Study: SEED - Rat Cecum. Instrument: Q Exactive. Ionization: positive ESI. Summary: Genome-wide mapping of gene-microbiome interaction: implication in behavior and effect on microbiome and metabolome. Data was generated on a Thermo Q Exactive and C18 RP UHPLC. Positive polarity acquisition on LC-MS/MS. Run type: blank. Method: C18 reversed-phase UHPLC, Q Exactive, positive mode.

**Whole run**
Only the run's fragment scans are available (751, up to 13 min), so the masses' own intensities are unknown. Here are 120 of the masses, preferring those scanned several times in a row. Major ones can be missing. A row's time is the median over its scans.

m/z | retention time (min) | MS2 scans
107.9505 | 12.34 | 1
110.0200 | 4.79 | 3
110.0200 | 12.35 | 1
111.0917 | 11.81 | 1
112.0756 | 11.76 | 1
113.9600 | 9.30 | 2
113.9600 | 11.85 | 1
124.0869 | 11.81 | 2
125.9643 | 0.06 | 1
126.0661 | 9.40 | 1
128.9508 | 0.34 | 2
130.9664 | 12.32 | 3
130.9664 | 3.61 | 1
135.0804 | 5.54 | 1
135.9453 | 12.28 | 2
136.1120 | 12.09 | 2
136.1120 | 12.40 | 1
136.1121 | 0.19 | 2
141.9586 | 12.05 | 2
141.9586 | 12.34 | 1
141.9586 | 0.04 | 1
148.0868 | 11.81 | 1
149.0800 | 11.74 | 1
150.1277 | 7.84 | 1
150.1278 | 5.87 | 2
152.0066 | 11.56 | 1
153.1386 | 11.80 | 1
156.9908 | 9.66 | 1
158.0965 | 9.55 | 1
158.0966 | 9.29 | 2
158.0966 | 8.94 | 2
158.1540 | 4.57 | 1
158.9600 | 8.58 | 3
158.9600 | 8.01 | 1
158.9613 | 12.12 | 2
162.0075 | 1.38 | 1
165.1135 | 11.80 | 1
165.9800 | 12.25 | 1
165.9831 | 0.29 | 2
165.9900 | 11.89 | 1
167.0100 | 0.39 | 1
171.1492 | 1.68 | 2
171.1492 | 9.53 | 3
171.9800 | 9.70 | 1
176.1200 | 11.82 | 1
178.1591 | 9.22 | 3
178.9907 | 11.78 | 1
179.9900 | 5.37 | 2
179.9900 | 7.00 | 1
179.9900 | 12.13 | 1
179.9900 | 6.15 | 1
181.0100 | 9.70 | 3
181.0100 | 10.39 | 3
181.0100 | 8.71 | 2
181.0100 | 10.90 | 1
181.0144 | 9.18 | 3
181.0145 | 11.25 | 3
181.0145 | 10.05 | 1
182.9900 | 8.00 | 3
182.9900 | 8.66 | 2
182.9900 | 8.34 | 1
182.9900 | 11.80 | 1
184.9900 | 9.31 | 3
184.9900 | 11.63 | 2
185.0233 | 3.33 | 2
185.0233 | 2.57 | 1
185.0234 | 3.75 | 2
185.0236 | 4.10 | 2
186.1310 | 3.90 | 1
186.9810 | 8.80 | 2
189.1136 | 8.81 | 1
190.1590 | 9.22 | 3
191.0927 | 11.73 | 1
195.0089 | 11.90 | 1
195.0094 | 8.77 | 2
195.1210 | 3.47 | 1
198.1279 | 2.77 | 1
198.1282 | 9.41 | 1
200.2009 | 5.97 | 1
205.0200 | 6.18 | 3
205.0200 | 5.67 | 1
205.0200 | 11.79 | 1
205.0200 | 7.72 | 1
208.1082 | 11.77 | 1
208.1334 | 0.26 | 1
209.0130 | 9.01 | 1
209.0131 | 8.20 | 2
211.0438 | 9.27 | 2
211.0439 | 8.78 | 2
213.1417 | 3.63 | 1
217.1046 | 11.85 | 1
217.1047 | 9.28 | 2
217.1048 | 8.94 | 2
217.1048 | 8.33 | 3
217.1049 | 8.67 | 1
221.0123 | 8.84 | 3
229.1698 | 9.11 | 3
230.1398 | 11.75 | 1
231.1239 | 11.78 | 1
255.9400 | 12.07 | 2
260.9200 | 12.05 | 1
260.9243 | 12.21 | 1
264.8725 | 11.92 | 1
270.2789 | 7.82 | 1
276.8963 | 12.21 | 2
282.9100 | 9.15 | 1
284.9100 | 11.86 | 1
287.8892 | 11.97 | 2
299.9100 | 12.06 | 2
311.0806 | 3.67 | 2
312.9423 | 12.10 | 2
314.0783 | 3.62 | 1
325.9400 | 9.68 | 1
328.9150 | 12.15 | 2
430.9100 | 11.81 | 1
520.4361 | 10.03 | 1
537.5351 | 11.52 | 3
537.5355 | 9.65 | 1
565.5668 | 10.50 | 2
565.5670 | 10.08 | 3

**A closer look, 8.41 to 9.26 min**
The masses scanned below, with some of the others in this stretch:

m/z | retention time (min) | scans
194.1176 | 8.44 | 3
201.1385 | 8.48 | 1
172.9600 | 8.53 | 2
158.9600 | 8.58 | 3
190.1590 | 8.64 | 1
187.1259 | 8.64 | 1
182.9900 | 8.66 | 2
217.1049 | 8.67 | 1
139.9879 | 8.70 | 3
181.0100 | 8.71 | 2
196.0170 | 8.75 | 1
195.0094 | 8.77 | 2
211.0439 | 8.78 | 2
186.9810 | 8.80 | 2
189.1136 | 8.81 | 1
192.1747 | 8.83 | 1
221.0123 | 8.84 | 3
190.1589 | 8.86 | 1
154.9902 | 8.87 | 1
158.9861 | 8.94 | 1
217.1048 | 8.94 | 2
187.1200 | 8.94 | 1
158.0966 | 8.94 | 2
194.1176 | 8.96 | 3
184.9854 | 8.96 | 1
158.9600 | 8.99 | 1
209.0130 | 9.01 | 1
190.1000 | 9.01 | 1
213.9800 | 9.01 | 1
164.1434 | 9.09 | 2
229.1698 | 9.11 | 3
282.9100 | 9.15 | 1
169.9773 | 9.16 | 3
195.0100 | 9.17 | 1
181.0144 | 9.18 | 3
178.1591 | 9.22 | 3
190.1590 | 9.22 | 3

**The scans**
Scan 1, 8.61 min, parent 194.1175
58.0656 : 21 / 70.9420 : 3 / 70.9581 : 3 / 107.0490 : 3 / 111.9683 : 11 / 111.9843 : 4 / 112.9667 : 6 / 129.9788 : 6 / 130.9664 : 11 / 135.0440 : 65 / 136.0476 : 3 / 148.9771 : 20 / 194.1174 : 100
Likely formula C11H16NO2 ([M]+, ion C11H16NO2+). Estimated probability 0.74.
Chance of each structure for C11H16NO2 [M]+: 0.53 (4-carboxyphenyl)methyl-trimethylazanium, C[N+](C)(C)Cc1ccc(C(=O)O)cc1; 0.47 something else
Fragment ions: 58.0656: C3H8N+; 107.0490: C7H7O+ loss of C4H9NO; 135.0440: C8H7O2+ loss of C3H9N; 194.1174: C11H16NO2+ precursor

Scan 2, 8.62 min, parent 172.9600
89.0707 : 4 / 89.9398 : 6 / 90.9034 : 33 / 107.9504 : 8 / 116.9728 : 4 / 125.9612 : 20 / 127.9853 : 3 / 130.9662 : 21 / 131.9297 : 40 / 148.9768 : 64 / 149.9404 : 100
Reads as inorganic or metal-containing ion. Estimated probability 0.80.

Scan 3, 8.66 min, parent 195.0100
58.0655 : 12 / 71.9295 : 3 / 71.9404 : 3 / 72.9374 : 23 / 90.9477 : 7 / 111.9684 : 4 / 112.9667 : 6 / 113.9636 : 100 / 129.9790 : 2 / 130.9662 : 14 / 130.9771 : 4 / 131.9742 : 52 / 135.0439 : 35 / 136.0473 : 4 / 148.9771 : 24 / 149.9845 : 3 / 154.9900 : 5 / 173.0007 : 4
Reads as inorganic or metal-containing ion. Estimated probability 0.80.

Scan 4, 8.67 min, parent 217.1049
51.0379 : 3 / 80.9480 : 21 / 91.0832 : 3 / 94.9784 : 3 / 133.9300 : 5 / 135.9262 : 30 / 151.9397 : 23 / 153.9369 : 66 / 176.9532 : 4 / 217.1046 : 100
Reads as inorganic or metal-containing ion. Estimated probability 0.80.

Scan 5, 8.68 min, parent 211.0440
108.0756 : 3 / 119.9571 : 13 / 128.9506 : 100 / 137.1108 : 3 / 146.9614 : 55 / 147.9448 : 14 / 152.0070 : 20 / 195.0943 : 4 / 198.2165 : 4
Reads as inorganic or metal-containing ion. Estimated probability 0.80.

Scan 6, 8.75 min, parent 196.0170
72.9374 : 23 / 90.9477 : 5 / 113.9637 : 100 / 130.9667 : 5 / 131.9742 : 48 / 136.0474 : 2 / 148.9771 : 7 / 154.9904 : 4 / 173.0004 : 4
Reads as inorganic or metal-containing ion. Estimated probability 0.80.

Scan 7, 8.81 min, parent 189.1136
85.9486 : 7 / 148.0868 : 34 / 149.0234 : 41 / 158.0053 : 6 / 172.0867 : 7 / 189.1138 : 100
Best ion formula, uncertain: C10H13N4+.

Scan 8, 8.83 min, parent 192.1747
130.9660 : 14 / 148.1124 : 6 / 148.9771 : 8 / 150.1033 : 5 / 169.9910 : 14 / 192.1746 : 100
Best ion formula, uncertain: C13H22N+.

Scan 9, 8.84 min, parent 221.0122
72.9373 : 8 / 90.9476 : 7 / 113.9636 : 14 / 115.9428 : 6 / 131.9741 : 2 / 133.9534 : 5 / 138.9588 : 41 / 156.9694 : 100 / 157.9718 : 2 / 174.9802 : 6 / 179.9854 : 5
Reads as inorganic or metal-containing ion. Estimated probability 0.80.

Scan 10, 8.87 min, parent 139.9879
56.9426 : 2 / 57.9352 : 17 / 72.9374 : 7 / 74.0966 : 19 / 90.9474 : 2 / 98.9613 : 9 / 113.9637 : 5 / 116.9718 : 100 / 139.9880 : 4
Reads as inorganic or metal-containing ion. Estimated probability 0.80.

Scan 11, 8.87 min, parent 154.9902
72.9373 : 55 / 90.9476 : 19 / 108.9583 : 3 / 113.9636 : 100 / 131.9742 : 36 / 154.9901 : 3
Reads as inorganic or metal-containing ion. Estimated probability 0.80.

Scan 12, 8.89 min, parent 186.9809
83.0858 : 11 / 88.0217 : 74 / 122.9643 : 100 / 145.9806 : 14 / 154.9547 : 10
Losses from the precursor: CH2O2 + H2O to 122.9643.

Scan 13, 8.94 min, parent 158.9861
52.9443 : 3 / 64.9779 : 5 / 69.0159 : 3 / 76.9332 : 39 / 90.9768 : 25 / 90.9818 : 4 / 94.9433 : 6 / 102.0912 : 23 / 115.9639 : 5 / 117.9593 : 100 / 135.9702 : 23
Reads as inorganic or metal-containing ion. Estimated probability 0.80.

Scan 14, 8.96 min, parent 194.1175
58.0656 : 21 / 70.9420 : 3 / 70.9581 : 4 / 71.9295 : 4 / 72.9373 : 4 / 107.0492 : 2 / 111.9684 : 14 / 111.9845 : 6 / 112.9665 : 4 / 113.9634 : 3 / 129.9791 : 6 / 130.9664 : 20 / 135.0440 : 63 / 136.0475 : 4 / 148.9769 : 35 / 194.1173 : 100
Likely formula C11H16NO2 ([M]+, ion C11H16NO2+). Estimated probability 0.73.
Chance of each structure for C11H16NO2 [M]+: 0.53 (4-carboxyphenyl)methyl-trimethylazanium, C[N+](C)(C)Cc1ccc(C(=O)O)cc1; 0.47 something else
Fragment ions: 58.0656: C3H8N+; 135.0440: C8H7O2+ loss of C3H9N; 194.1173: C11H16NO2+ precursor

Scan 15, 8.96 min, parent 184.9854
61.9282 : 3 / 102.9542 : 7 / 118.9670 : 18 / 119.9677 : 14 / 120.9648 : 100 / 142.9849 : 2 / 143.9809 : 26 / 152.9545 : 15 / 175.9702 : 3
Reads as inorganic or metal-containing ion. Estimated probability 0.80.

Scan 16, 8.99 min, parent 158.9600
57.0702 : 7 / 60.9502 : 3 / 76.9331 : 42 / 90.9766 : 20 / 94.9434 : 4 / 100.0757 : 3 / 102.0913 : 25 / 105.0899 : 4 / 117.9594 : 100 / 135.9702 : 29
Reads as inorganic or metal-containing ion. Estimated probability 0.80.

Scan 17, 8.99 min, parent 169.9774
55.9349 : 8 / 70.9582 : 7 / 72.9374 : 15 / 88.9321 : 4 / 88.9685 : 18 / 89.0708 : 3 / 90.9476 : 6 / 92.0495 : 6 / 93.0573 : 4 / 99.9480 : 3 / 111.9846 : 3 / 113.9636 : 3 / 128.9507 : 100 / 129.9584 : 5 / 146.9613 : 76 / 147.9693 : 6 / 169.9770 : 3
Reads as inorganic or metal-containing ion. Estimated probability 0.80.

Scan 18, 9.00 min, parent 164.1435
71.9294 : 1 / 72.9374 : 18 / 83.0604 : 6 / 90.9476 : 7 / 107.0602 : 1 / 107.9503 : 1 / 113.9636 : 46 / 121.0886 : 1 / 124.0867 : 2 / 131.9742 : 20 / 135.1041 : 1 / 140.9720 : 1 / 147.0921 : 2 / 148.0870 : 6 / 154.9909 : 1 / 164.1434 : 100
Reads as inorganic or metal-containing ion. Estimated probability 0.80.

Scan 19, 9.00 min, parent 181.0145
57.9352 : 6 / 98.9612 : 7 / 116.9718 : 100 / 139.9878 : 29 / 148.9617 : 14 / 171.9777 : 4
Reads as inorganic or metal-containing ion. Estimated probability 0.80.

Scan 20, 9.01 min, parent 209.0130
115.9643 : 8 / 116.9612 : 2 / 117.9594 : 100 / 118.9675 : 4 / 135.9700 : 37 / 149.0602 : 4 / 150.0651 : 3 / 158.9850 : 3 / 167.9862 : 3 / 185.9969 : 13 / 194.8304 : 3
Reads as inorganic or metal-containing ion. Estimated probability 0.80.

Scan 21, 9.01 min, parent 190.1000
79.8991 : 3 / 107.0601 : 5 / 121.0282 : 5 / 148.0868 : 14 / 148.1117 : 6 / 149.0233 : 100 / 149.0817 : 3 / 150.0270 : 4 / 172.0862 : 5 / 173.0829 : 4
Unknown.

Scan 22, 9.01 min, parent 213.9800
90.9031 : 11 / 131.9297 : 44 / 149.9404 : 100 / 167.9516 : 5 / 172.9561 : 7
Reads as inorganic or metal-containing ion. Estimated probability 0.80.

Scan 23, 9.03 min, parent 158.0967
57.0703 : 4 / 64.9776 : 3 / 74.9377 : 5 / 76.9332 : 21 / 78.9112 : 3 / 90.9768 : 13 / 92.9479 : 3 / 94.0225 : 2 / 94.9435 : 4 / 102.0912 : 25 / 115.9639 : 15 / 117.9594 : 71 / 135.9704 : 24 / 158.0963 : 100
Reads as inorganic or metal-containing ion. Estimated probability 0.80.

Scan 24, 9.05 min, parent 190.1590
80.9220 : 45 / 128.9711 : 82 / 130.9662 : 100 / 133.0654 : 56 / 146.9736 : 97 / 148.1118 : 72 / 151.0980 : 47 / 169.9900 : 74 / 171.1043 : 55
Best ion formula, uncertain: C13H20N+. A better scan would help confirm this. Some main peaks are unassigned, so the spectrum may be mixed.

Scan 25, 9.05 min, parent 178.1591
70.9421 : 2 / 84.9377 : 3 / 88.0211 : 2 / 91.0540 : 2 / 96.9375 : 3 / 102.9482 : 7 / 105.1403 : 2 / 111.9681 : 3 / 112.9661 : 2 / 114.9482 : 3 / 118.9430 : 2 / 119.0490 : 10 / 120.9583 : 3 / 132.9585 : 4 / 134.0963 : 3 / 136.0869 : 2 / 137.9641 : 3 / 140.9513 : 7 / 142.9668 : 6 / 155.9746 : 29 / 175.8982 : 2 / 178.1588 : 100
The ion is C12H20N+. A better scan would help confirm this.

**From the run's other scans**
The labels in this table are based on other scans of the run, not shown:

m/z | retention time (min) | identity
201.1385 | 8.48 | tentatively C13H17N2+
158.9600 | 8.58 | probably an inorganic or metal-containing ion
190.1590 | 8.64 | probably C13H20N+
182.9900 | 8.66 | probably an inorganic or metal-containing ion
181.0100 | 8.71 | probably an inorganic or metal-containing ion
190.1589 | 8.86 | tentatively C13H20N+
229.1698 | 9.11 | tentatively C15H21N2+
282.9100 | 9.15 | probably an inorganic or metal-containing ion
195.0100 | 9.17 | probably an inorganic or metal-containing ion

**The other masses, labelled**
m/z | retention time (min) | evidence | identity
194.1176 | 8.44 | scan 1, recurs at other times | probably C11H16NO2 [M]+ (perhaps background, or a peak's tail)
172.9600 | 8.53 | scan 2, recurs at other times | probably an inorganic or metal-containing ion (perhaps background, or a peak's tail)
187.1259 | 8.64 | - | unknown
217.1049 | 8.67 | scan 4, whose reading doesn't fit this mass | unknown
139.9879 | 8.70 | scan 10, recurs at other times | probably an inorganic or metal-containing ion (perhaps background, or a peak's tail)
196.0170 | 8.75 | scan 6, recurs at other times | probably an inorganic or metal-containing ion (perhaps background, or a peak's tail)
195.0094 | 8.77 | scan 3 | probably an inorganic or metal-containing ion
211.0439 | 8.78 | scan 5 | probably an inorganic or metal-containing ion
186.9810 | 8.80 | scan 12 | unknown
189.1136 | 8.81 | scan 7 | tentatively C10H13N4+
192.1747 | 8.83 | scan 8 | tentatively C13H22N+
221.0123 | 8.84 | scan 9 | probably an inorganic or metal-containing ion
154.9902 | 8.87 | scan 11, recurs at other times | probably an inorganic or metal-containing ion (perhaps background, or a peak's tail)
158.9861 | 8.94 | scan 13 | probably an inorganic or metal-containing ion
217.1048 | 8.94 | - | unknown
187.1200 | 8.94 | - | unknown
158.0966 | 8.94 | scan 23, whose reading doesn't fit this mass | unknown
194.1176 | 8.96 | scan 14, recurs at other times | probably C11H16NO2 [M]+ (perhaps background, or a peak's tail)
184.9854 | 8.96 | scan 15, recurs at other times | probably an inorganic or metal-containing ion (perhaps background, or a peak's tail)
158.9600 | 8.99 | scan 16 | probably an inorganic or metal-containing ion
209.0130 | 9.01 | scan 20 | probably an inorganic or metal-containing ion
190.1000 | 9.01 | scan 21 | unknown
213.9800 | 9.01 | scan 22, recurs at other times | probably an inorganic or metal-containing ion (perhaps background, or a peak's tail)
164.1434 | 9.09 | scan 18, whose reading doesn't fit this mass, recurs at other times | unknown (perhaps background, or a peak's tail)
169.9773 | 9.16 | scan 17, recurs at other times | probably an inorganic or metal-containing ion (perhaps background, or a peak's tail)
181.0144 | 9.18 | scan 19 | probably an inorganic or metal-containing ion
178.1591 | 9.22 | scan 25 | probably C12H20N+
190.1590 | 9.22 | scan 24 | tentatively C13H20N+ (the spectrum may be mixed)